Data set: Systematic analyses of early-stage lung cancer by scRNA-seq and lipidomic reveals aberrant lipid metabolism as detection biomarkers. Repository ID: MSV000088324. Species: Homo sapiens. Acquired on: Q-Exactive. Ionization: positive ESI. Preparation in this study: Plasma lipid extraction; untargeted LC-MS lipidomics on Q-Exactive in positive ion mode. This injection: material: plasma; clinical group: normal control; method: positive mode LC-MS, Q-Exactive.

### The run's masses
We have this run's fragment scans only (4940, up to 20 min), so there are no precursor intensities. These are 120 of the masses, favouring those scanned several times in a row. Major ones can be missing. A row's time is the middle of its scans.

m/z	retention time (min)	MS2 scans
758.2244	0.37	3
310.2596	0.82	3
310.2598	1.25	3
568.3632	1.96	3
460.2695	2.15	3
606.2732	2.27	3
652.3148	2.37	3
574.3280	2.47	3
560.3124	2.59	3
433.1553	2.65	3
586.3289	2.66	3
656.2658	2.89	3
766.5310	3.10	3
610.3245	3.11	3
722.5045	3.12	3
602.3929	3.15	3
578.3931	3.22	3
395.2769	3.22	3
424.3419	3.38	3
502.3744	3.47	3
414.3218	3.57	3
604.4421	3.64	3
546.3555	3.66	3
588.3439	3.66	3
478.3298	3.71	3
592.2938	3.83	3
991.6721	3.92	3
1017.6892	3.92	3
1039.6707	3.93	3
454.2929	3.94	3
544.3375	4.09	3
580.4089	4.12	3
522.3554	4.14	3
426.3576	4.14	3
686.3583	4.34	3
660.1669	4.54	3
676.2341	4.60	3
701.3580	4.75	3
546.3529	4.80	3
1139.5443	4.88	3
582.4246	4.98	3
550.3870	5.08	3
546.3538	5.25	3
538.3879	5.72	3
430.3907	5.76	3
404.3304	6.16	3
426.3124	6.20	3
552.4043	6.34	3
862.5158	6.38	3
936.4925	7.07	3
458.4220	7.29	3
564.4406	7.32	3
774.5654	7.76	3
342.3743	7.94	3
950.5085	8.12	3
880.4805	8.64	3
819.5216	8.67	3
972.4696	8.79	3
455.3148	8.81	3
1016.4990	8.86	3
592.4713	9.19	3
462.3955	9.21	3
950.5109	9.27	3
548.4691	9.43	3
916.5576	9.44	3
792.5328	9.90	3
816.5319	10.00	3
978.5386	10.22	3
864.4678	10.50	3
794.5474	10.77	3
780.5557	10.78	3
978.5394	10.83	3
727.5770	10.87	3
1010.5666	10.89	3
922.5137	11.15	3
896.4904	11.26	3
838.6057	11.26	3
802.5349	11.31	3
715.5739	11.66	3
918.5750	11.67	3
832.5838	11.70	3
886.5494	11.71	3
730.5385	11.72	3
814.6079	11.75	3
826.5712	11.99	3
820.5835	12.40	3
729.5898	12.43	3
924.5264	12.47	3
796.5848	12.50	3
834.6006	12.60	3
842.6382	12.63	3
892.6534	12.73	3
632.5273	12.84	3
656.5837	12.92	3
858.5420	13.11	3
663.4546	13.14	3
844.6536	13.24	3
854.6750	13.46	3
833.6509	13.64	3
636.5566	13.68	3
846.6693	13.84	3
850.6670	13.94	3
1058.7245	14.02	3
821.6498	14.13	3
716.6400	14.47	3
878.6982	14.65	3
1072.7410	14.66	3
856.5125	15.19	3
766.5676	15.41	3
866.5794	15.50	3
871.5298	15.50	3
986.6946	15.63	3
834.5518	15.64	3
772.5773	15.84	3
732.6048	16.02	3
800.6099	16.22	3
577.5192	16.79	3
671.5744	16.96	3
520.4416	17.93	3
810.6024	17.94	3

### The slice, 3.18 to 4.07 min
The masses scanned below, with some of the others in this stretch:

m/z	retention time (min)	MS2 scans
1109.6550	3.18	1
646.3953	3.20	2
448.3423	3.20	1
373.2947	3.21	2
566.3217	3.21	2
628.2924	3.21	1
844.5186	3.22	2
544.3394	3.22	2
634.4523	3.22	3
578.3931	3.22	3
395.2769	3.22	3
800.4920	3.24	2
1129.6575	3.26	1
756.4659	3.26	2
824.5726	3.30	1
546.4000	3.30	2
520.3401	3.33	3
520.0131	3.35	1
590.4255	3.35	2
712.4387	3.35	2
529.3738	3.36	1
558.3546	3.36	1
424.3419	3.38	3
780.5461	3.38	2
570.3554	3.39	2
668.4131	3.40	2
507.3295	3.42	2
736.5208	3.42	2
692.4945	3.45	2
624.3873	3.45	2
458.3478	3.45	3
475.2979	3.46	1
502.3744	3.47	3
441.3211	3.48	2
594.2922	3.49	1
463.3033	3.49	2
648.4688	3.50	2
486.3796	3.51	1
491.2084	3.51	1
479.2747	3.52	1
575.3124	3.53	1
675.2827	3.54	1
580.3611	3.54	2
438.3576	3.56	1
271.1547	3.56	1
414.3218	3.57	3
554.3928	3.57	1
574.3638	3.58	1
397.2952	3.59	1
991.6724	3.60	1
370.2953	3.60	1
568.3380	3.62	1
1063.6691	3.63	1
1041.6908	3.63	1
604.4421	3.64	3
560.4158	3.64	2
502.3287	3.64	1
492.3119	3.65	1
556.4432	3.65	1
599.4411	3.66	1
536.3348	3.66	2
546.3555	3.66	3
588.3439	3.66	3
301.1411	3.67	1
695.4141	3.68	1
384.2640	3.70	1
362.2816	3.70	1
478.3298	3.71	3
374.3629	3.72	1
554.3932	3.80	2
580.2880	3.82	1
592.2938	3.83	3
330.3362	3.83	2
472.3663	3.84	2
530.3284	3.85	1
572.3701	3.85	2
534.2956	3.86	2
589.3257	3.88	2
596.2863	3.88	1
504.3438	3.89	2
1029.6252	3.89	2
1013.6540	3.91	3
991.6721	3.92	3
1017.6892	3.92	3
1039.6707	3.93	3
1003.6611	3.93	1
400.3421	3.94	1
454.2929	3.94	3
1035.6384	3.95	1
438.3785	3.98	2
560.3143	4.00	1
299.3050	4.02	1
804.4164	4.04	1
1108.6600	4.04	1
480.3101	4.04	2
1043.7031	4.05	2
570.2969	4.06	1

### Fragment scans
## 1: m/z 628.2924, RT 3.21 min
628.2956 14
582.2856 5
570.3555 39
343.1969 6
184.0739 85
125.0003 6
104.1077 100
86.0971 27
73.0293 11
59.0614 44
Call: Low-mass fragments fit 104.1077 C5H14NO+, 86.0971 C5H12N+, 73.0293 C3H5O2+, 59.0614 C2H7N2+. No confident formula. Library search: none.

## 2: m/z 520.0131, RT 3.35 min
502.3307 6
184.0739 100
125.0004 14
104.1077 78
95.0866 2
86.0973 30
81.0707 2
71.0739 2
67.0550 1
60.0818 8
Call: Low-mass fragments fit 104.1077 C5H14NO+, 86.0973 C5H12N+, 60.0818 C3H10N+. No confident formula. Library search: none.

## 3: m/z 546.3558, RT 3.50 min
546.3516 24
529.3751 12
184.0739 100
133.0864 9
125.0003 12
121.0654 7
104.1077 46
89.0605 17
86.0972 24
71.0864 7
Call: lysophosphatidylcholine; LPC 20:3; C28H52NO7P; [M+H]+. The chain is known only by its carbons and double bonds.
Annotated peaks: 125.0003 = C2H6O4P+ | 121.0654 = C8H9O+ | 104.1077 = C5H14NO+ | 86.0972 = C5H12N+ | 71.0864 = C5H11+

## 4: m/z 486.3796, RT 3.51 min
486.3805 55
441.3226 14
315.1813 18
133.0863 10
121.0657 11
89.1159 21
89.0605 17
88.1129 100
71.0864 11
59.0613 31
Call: Ion formula probably C27H52NO6+.
Annotated peaks: 486.3805 = C27H52NO6+ precursor | 441.3226 = C25H45O6+ (loss of C2H7N) | 315.1813 = C16H27O6+ | 121.0657 = C8H9O+ | 71.0864 = C5H11+

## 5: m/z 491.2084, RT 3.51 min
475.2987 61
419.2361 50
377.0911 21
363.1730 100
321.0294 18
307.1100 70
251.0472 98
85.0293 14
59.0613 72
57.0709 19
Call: Low-mass fragments fit 85.0293 C4H5O2+, 59.0613 C2H7N2+, 57.0709 C4H9+. No confident formula. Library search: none.

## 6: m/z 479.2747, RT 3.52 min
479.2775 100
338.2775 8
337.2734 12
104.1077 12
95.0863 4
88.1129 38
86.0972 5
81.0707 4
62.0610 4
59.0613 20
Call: Low-mass fragments fit 104.1077 C5H14NO+, 95.0863 C7H11+, 88.1129 C5H14N+, 86.0972 C5H12N+, 81.0707 C6H9+, 62.0610 C2H8NO+, 59.0613 C2H7N2+. No confident formula. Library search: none.

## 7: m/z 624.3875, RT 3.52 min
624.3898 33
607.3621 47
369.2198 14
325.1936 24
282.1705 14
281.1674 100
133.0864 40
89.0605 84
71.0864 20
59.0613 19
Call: Losses from the precursor: NH3 to 607.3621. Low-mass fragments fit 89.0605 C4H9O2+, 71.0864 C5H11+, 59.0613 C2H7N2+. Tentative formulas, best first: C32H54N3O9+ 0.32. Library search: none.

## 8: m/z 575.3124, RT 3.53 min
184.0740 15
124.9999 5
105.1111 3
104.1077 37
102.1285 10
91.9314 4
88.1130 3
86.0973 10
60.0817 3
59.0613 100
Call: Low-mass fragments fit 104.1077 C5H14NO+, 102.1285 C6H16N+, 86.0973 C5H12N+, 59.0613 C2H7N2+. No confident formula. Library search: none.

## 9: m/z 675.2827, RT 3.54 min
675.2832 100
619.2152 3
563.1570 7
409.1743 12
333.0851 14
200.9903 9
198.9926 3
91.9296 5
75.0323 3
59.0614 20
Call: Ion formula probably C33H50NaO9P2+. This ion alone may not settle the call.
Annotated peaks: 675.2832 = C33H50NaO9P2+ precursor | 563.1570 = C25H34NaO9P2+

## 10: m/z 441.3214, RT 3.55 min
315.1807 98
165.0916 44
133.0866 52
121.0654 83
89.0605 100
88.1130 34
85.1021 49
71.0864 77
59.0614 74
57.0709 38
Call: Tentatively CCCCCCC(C)(C)c1ccc(OCCOCCOCCOCCOCCO)cc1 or a related isomer (C25H44O6, [M+H]+).
Ranked candidates for C25H44O6 [M+H]+: CCCCCCC(C)(C)c1ccc(OCCOCCOCCOCCOCCO)cc1 (19%) | CCCCCCCCCc1ccc(OCCOCCOCCOCCOCCO)cc1 (13%) | something else (68%)
Annotated peaks: 315.1807 = C16H27O6+ | 165.0916 = C10H13O2+ | 121.0654 = C8H9O+ | 85.1021 = C6H13+ | 71.0864 = C5H11+ | 57.0709 = C4H9+

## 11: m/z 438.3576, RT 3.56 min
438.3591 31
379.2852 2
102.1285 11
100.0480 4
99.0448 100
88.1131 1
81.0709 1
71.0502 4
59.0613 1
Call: Tentatively CCCCCC=CCC=CCCCCCCCC(=O)OC(CC[N+](C)(C)C)CC(=O)O or a related isomer (C26H48NO4, [M]+).
Annotated peaks: 438.3591 = C26H48NO4+ precursor | 102.1285 = C6H16N+ | 99.0448 = C5H7O2+

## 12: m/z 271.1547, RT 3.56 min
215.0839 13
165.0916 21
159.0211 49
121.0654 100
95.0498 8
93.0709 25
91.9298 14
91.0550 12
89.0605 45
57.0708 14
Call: Tentatively 2-[2-[2-(2-phenoxyethoxy)ethoxy]ethoxy]ethanol, OCCOCCOCCOCCOc1ccccc1 (C14H22O5, [M+H]+). Likely class: Phenol ethers.
Ranked candidates for C14H22O5 [M+H]+: 2-[2-[2-(2-phenoxyethoxy)ethoxy]ethoxy]ethanol, OCCOCCOCCOCCOc1ccccc1 (70%) | something else (30%)
Annotated peaks: 165.0916 = C10H13O2+ | 121.0654 = C8H9O+ | 95.0498 = C6H7O+ | 93.0709 = C7H9+ | 91.0550 = C7H7+ | 89.0605 = C4H9O2+ | 57.0708 = C4H9+

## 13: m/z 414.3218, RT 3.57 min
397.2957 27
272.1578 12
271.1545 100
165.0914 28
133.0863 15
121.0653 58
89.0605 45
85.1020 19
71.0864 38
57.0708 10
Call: Ion C23H44NO5+, likely [M+NH4]+ of C23H40O5; structure open.
Annotated peaks: 397.2957 = C23H41O5+ (loss of NH3) | 271.1545 = C14H23O5+ | 165.0914 = C10H13O2+ | 121.0653 = C8H9O+ | 85.1020 = C6H13+ | 71.0864 = C5H11+ | 57.0708 = C4H9+

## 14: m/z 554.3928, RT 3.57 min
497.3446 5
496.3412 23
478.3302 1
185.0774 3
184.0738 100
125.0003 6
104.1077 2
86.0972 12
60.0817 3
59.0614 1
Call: Ion C26H57N3O7P+, likely [M+NH4]+ of C26H53N2O7P; structure open.
Annotated peaks: 496.3412 = C24H51NO7P+ (loss of C2H6N2) | 86.0972 = C5H12N+

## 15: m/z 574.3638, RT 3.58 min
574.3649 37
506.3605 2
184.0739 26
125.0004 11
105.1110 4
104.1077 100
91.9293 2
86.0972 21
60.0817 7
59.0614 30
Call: Low-mass fragments fit 104.1077 C5H14NO+, 86.0972 C5H12N+, 60.0817 C3H10N+, 59.0614 C2H7N2+. No confident formula. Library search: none.

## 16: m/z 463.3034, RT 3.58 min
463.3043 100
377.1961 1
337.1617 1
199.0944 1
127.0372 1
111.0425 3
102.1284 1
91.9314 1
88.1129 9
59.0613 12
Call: Elutes with scan 10, and the two masses fit one molecule, C25H44O6, as [M+H]+ there and [M+Na]+ here. So this ion is probably C25H44NaO6+.

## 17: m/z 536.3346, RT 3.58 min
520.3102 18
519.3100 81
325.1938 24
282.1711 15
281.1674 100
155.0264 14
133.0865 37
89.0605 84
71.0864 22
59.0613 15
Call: Losses from the precursor: NH3 to 519.3100. Low-mass fragments fit 89.0605 C4H9O2+, 71.0864 C5H11+, 59.0613 C2H7N2+. Tentative formulas, best first: C25H50N3O7S+ 0.12. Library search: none.

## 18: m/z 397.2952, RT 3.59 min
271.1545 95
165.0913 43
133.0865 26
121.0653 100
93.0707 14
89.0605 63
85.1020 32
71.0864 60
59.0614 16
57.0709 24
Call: Elutes with scan 13, and together they fit one molecule, C23H40O5, as [M+NH4]+ there and [M+H]+ here. So this ion is probably C23H41O5+.
Ranked candidates for C23H40O5 [M+H]+: CCCCCCC(C)(C)c1ccc(OCCOCCOCCOCCO)cc1 (8%) | nonoxynol 4, CCCCCCCCCc1ccc(OCCOCCOCCOCCO)cc1 (7%) | something else (85%)
Annotated peaks: 271.1545 = C14H23O5+ | 165.0913 = C10H13O2+ | 121.0653 = C8H9O+ | 93.0707 = C7H9+ | 85.1020 = C6H13+ | 71.0864 = C5H11+ | 57.0709 = C4H9+

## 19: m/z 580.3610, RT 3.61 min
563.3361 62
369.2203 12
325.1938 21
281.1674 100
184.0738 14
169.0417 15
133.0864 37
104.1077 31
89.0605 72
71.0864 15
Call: Ion formula probably C29H55ClNO8+.
Annotated peaks: 563.3361 = C29H52ClO8+ (loss of NH3) | 281.1674 = C17H26ClO+ | 169.0417 = C9H10ClO+ | 71.0864 = C5H11+

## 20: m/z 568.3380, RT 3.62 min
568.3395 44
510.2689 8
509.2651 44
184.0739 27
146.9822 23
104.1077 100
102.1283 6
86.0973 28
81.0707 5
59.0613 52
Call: Comes out with scan 3, and the two masses fit one molecule, C28H52NO7P, as [M+H]+ there and [M+Na]+ here. So this ion is probably C28H52NNaO7P+.
Annotated peaks: 568.3395 = C28H52NNaO7P+ precursor | 509.2651 = C25H43NaO7P+ (loss of C3H9N) | 146.9822 = C2H5NaO4P+ | 104.1077 = C5H14NO+ | 102.1283 = C6H16N+ | 86.0973 = C5H12N+ | 81.0707 = C6H9+

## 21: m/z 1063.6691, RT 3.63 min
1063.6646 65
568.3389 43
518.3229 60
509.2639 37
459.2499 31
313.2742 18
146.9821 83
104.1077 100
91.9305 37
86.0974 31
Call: Low-mass fragments fit 104.1077 C5H14NO+, 86.0974 C5H12N+. No confident formula. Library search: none.

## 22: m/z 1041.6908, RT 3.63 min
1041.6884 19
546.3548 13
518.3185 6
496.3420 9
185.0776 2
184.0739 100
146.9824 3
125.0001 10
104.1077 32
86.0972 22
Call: Low-mass fragments fit 104.1077 C5H14NO+, 86.0972 C5H12N+. No confident formula. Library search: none.

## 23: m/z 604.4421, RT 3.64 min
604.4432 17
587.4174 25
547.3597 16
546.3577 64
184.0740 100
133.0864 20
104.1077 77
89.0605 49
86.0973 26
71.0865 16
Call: Losses from the precursor: NH3 to 587.4174. Low-mass fragments fit 104.1077 C5H14NO+, 89.0605 C4H9O2+, 86.0973 C5H12N+, 71.0865 C5H11+. No confident formula. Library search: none.

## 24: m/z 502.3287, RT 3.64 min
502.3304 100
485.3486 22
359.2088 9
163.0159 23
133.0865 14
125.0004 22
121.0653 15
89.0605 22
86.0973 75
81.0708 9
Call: Ion formula probably C26H49NO6P+.
Annotated peaks: 502.3304 = C26H49NO6P+ precursor | 163.0159 = C5H8O4P+ | 125.0004 = C2H6O4P+ | 121.0653 = C8H9O+ | 86.0973 = C5H12N+ | 81.0708 = C6H9+

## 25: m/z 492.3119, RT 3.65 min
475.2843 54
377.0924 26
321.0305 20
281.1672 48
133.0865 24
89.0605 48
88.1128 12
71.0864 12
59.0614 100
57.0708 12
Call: Ion formula probably C25H47ClNO6+. Much of the strong signal is not assigned to this ion.

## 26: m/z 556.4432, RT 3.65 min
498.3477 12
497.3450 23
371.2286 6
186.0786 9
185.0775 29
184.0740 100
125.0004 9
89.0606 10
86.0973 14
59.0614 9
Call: Low-mass fragments fit 89.0606 C4H9O2+, 86.0973 C5H12N+, 59.0614 C2H7N2+. No confident formula. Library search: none.

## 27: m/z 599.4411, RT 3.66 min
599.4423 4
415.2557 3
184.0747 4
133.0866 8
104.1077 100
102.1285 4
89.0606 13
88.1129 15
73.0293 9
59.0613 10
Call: Low-mass fragments fit 104.1077 C5H14NO+, 89.0606 C4H9O2+, 88.1129 C5H14N+, 73.0293 C3H5O2+, 59.0613 C2H7N2+. No confident formula. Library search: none.

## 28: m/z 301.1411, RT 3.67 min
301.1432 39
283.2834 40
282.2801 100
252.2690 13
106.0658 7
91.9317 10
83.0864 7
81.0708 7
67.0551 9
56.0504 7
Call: Ion formula probably C13H21N2O6+. The call may need more than this one scan. Much of the strong signal is not assigned to this ion.

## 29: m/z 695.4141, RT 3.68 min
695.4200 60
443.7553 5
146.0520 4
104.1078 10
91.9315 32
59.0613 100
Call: Low-mass fragments fit 104.1078 C5H14NO+, 59.0613 C2H7N2+. No confident formula. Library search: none.

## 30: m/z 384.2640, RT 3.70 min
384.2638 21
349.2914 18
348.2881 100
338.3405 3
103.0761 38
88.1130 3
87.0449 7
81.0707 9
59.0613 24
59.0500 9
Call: Losses from the precursor: HCl to 348.2881. Low-mass fragments fit 87.0449 C4H7O2+, 81.0707 C6H9+, 59.0613 C2H7N2+, 59.0500 C3H7O+. No confident formula. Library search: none.

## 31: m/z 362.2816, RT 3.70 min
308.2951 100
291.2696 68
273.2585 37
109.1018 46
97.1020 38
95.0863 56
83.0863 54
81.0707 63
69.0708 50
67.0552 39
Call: Low-mass fragments fit 109.1018 C8H13+, 97.1020 C7H13+, 95.0863 C7H11+, 83.0863 C6H11+, 81.0707 C6H9+, 69.0708 C5H9+, 67.0552 C5H7+. No confident formula. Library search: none.

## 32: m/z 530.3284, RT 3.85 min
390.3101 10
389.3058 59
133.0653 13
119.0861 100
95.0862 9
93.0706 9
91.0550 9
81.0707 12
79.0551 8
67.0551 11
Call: Ion formula C27H49NO7P+; adduct and structure open.
Annotated peaks: 389.3058 = C25H41O3+ | 133.0653 = C9H9O+ | 119.0861 = C9H11+ | 95.0862 = C7H11+ | 93.0706 = C7H9+ | 91.0550 = C7H7+ | 81.0707 = C6H9+ | 79.0551 = C6H7+ | 67.0551 = C5H7+

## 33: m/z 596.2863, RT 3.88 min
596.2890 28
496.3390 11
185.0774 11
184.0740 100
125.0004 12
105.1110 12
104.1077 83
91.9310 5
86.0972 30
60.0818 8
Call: Low-mass fragments fit 104.1077 C5H14NO+, 86.0972 C5H12N+, 60.0818 C3H10N+. No confident formula. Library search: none.

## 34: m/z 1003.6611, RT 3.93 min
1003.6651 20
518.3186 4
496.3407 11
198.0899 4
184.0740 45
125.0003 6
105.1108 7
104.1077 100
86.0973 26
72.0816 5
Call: Low-mass fragments fit 104.1077 C5H14NO+, 86.0973 C5H12N+. No confident formula. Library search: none.

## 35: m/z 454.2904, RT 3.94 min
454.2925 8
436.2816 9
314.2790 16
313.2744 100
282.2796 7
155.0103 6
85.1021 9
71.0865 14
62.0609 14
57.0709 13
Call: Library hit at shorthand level: LPE 16:0 | C21H44NO7P | [M+H]+.
Annotated peaks: 454.2925 = C21H45NO7P+ precursor | 436.2816 = C21H43NO6P+ (loss of H2O) | 313.2744 = C19H37O3+ | 282.2796 = C18H36NO+ | 155.0103 = C3H8O5P+ | 85.1021 = C6H13+ | 71.0865 = C5H11+ | 62.0609 = C2H8NO+ | 57.0709 = C4H9+

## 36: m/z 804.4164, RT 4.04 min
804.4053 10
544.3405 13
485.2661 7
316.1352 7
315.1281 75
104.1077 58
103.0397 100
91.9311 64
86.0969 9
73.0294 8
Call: Low-mass fragments fit 104.1077 C5H14NO+, 103.0397 C4H7O3+, 86.0969 C5H12N+, 73.0294 C3H5O2+. No confident formula. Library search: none.

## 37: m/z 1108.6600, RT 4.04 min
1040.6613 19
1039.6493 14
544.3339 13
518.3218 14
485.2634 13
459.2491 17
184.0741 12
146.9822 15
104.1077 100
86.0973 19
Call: Low-mass fragments fit 104.1077 C5H14NO+, 86.0973 C5H12N+. No confident formula. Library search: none.

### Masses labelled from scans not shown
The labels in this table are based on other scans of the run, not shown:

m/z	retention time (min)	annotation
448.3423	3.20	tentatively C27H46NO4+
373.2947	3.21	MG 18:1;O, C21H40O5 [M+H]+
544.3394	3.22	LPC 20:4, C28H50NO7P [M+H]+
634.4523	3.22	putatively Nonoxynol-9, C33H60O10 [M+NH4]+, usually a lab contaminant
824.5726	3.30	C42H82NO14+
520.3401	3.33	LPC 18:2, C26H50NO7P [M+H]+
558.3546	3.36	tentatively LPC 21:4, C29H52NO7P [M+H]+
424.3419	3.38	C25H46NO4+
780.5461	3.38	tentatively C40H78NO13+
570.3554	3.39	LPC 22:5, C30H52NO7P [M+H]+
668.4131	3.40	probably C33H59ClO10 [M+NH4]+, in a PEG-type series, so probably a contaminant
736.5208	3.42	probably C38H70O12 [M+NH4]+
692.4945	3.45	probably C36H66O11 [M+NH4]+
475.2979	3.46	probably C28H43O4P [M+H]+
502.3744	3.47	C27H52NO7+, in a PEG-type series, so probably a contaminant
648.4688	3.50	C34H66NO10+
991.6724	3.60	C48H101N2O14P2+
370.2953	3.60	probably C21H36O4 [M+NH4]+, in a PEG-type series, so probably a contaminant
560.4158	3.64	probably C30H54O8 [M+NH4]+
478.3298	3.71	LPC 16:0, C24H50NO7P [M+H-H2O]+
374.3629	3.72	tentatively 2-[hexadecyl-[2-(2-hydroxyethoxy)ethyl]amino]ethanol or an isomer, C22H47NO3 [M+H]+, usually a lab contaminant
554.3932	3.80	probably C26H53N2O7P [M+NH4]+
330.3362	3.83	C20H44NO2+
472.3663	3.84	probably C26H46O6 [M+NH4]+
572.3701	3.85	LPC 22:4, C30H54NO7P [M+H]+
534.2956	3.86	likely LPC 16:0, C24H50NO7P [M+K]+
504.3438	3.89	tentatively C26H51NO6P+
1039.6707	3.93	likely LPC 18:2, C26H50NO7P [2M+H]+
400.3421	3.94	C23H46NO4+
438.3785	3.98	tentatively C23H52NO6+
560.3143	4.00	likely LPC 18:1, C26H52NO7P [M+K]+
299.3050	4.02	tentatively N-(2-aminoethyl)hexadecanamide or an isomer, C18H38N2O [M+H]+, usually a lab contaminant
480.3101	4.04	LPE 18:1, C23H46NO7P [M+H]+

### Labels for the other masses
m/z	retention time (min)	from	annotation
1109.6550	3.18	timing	probably [2M+Na]+ of the molecule that gives 544.3394 (LPC 20:4)
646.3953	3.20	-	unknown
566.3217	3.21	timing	probably [M+Na]+ of the molecule that gives 544.3394 (LPC 20:4)
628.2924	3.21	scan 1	unknown
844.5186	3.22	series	likely a PEG-type polymer or detergent, in a series with steps of C2H4O
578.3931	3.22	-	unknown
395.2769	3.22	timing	probably [M+Na]+ of the molecule that gives 373.2947 (MG 18:1;O)
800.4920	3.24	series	likely a PEG-type polymer or detergent, in a series with steps of C2H4O
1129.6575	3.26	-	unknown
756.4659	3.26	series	likely a PEG-type polymer or detergent, in a series with steps of C2H4O
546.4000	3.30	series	likely a PEG-type polymer or detergent, in a series with steps of C2H4O
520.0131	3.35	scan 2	unknown
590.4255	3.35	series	likely a PEG-type polymer or detergent, in a series with steps of C2H4O
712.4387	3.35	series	likely a PEG-type polymer or detergent, in a series with steps of C2H4O
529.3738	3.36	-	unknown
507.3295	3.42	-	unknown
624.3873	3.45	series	likely a PEG-type polymer or detergent, in a series with steps of C2H4O
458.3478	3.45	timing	probably [M+NH4]+ of the molecule that gives 441.3211 (tentatively CCCCCCC(C)(C)c1ccc(OCCOCCOCCOCCOCCO)cc1 or an isomer), usually a lab contaminant
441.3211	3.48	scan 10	tentatively CCCCCCC(C)(C)c1ccc(OCCOCCOCCOCCOCCO)cc1 or an isomer, C25H44O6 [M+H]+, usually a lab contaminant
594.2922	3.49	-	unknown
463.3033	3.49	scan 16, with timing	probably [M+Na]+ of the molecule that gives 441.3211 (tentatively CCCCCCC(C)(C)c1ccc(OCCOCCOCCOCCOCCO)cc1 or an isomer), usually a lab contaminant
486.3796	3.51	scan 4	tentatively C27H52NO6+
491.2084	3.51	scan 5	unknown
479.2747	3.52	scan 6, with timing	probably [M+K]+ of the molecule that gives 441.3211 (tentatively CCCCCCC(C)(C)c1ccc(OCCOCCOCCOCCOCCO)cc1 or an isomer), usually a lab contaminant
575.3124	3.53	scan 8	unknown
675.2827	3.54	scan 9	tentatively C33H50NaO9P2+
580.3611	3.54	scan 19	tentatively C29H55ClNO8+, in a PEG-type series, so probably a contaminant
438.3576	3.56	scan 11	tentatively CCCCCC=CCC=CCCCCCCCC(=O)OC(CC[N+](C)(C)C)CC(=O)O or an isomer, C26H48NO4 [M]+
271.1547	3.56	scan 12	tentatively 2-[2-[2-(2-phenoxyethoxy)ethoxy]ethoxy]ethanol, C14H22O5 [M+H]+, usually a lab contaminant
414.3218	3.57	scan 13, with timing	probably [M+NH4]+ of the molecule that gives 397.2952 (C23H40O5)
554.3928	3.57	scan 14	probably C26H53N2O7P [M+NH4]+
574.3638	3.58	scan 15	unknown
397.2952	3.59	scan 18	probably C23H40O5 [M+H]+
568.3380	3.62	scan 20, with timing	probably [M+Na]+ of the molecule that gives 546.3555 (LPC 20:3)
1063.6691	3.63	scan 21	unknown
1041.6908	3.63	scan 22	unknown
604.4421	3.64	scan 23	unknown
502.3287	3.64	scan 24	tentatively C26H49NO6P+
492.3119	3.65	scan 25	tentatively C25H47ClNO6+ (the spectrum may be mixed), in a PEG-type series, so probably a contaminant
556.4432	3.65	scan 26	unknown
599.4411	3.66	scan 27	unknown
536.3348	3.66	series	likely a PEG-type polymer or detergent, in a series with steps of C2H4O
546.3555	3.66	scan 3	LPC 20:3, C28H52NO7P [M+H]+
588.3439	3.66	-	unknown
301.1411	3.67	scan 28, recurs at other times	tentatively C13H21N2O6+ (the spectrum may be mixed) (perhaps background, or a peak's tail)
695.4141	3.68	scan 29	unknown
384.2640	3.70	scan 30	unknown
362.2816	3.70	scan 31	unknown
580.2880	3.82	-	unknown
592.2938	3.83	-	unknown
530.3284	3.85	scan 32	C27H49NO7P+
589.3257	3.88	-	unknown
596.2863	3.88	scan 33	unknown
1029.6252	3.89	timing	probably [2M+K]+ of the molecule that gives 534.2956 (likely LPC 16:0)
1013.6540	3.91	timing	probably [2M+Na]+ of the molecule that gives 534.2956 (likely LPC 16:0)
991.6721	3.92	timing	probably [2M+H]+ of the molecule that gives 534.2956 (likely LPC 16:0)
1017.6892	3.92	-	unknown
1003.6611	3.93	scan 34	unknown
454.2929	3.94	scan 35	putatively LPE 16:0, C21H44NO7P [M+H]+
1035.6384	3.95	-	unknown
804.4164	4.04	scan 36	unknown
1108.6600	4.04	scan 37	unknown
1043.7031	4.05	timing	probably [2M+H]+ of the molecule that gives 560.3143 (likely LPC 18:1)
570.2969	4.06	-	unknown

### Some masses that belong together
- At 3.21 min, 2 masses probably come from one molecule, MG 18:1;O (C21H40O5): 373.2947 [M+H]+ and 395.2769 [M+Na]+.
- At 3.22 min, 3 masses probably come from one molecule, LPC 20:4 (C28H50NO7P): 544.3394 [M+H]+, 566.3217 [M+Na]+ and 1109.6550 [2M+Na]+.
- At 3.48 min, 4 masses probably come from one molecule, tentatively CCCCCCC(C)(C)c1ccc(OCCOCCOCCOCCOCCO)cc1 or an isomer (C25H44O6), usually a lab contaminant: 441.3211 [M+H]+, 463.3033 [M+Na]+, 458.3478 [M+NH4]+ and 479.2747 [M+K]+.
- At 3.59 min, 2 masses probably come from one molecule, C23H40O5: 397.2952 [M+H]+ and 414.3218 [M+NH4]+.
- At 3.66 min, 2 masses probably come from one molecule, LPC 20:3 (C28H52NO7P): 546.3555 [M+H]+ and 568.3380 [M+Na]+.
- At 3.86 min, 4 masses probably come from one molecule, likely LPC 16:0 (C24H50NO7P): 534.2956 [M+K]+, 991.6721 [2M+H]+, 1013.6540 [2M+Na]+ and 1029.6252 [2M+K]+.
- At 4.00 min, 2 masses probably come from one molecule, likely LPC 18:1 (C26H52NO7P): 560.3143 [M+K]+ and 1043.7031 [2M+H]+.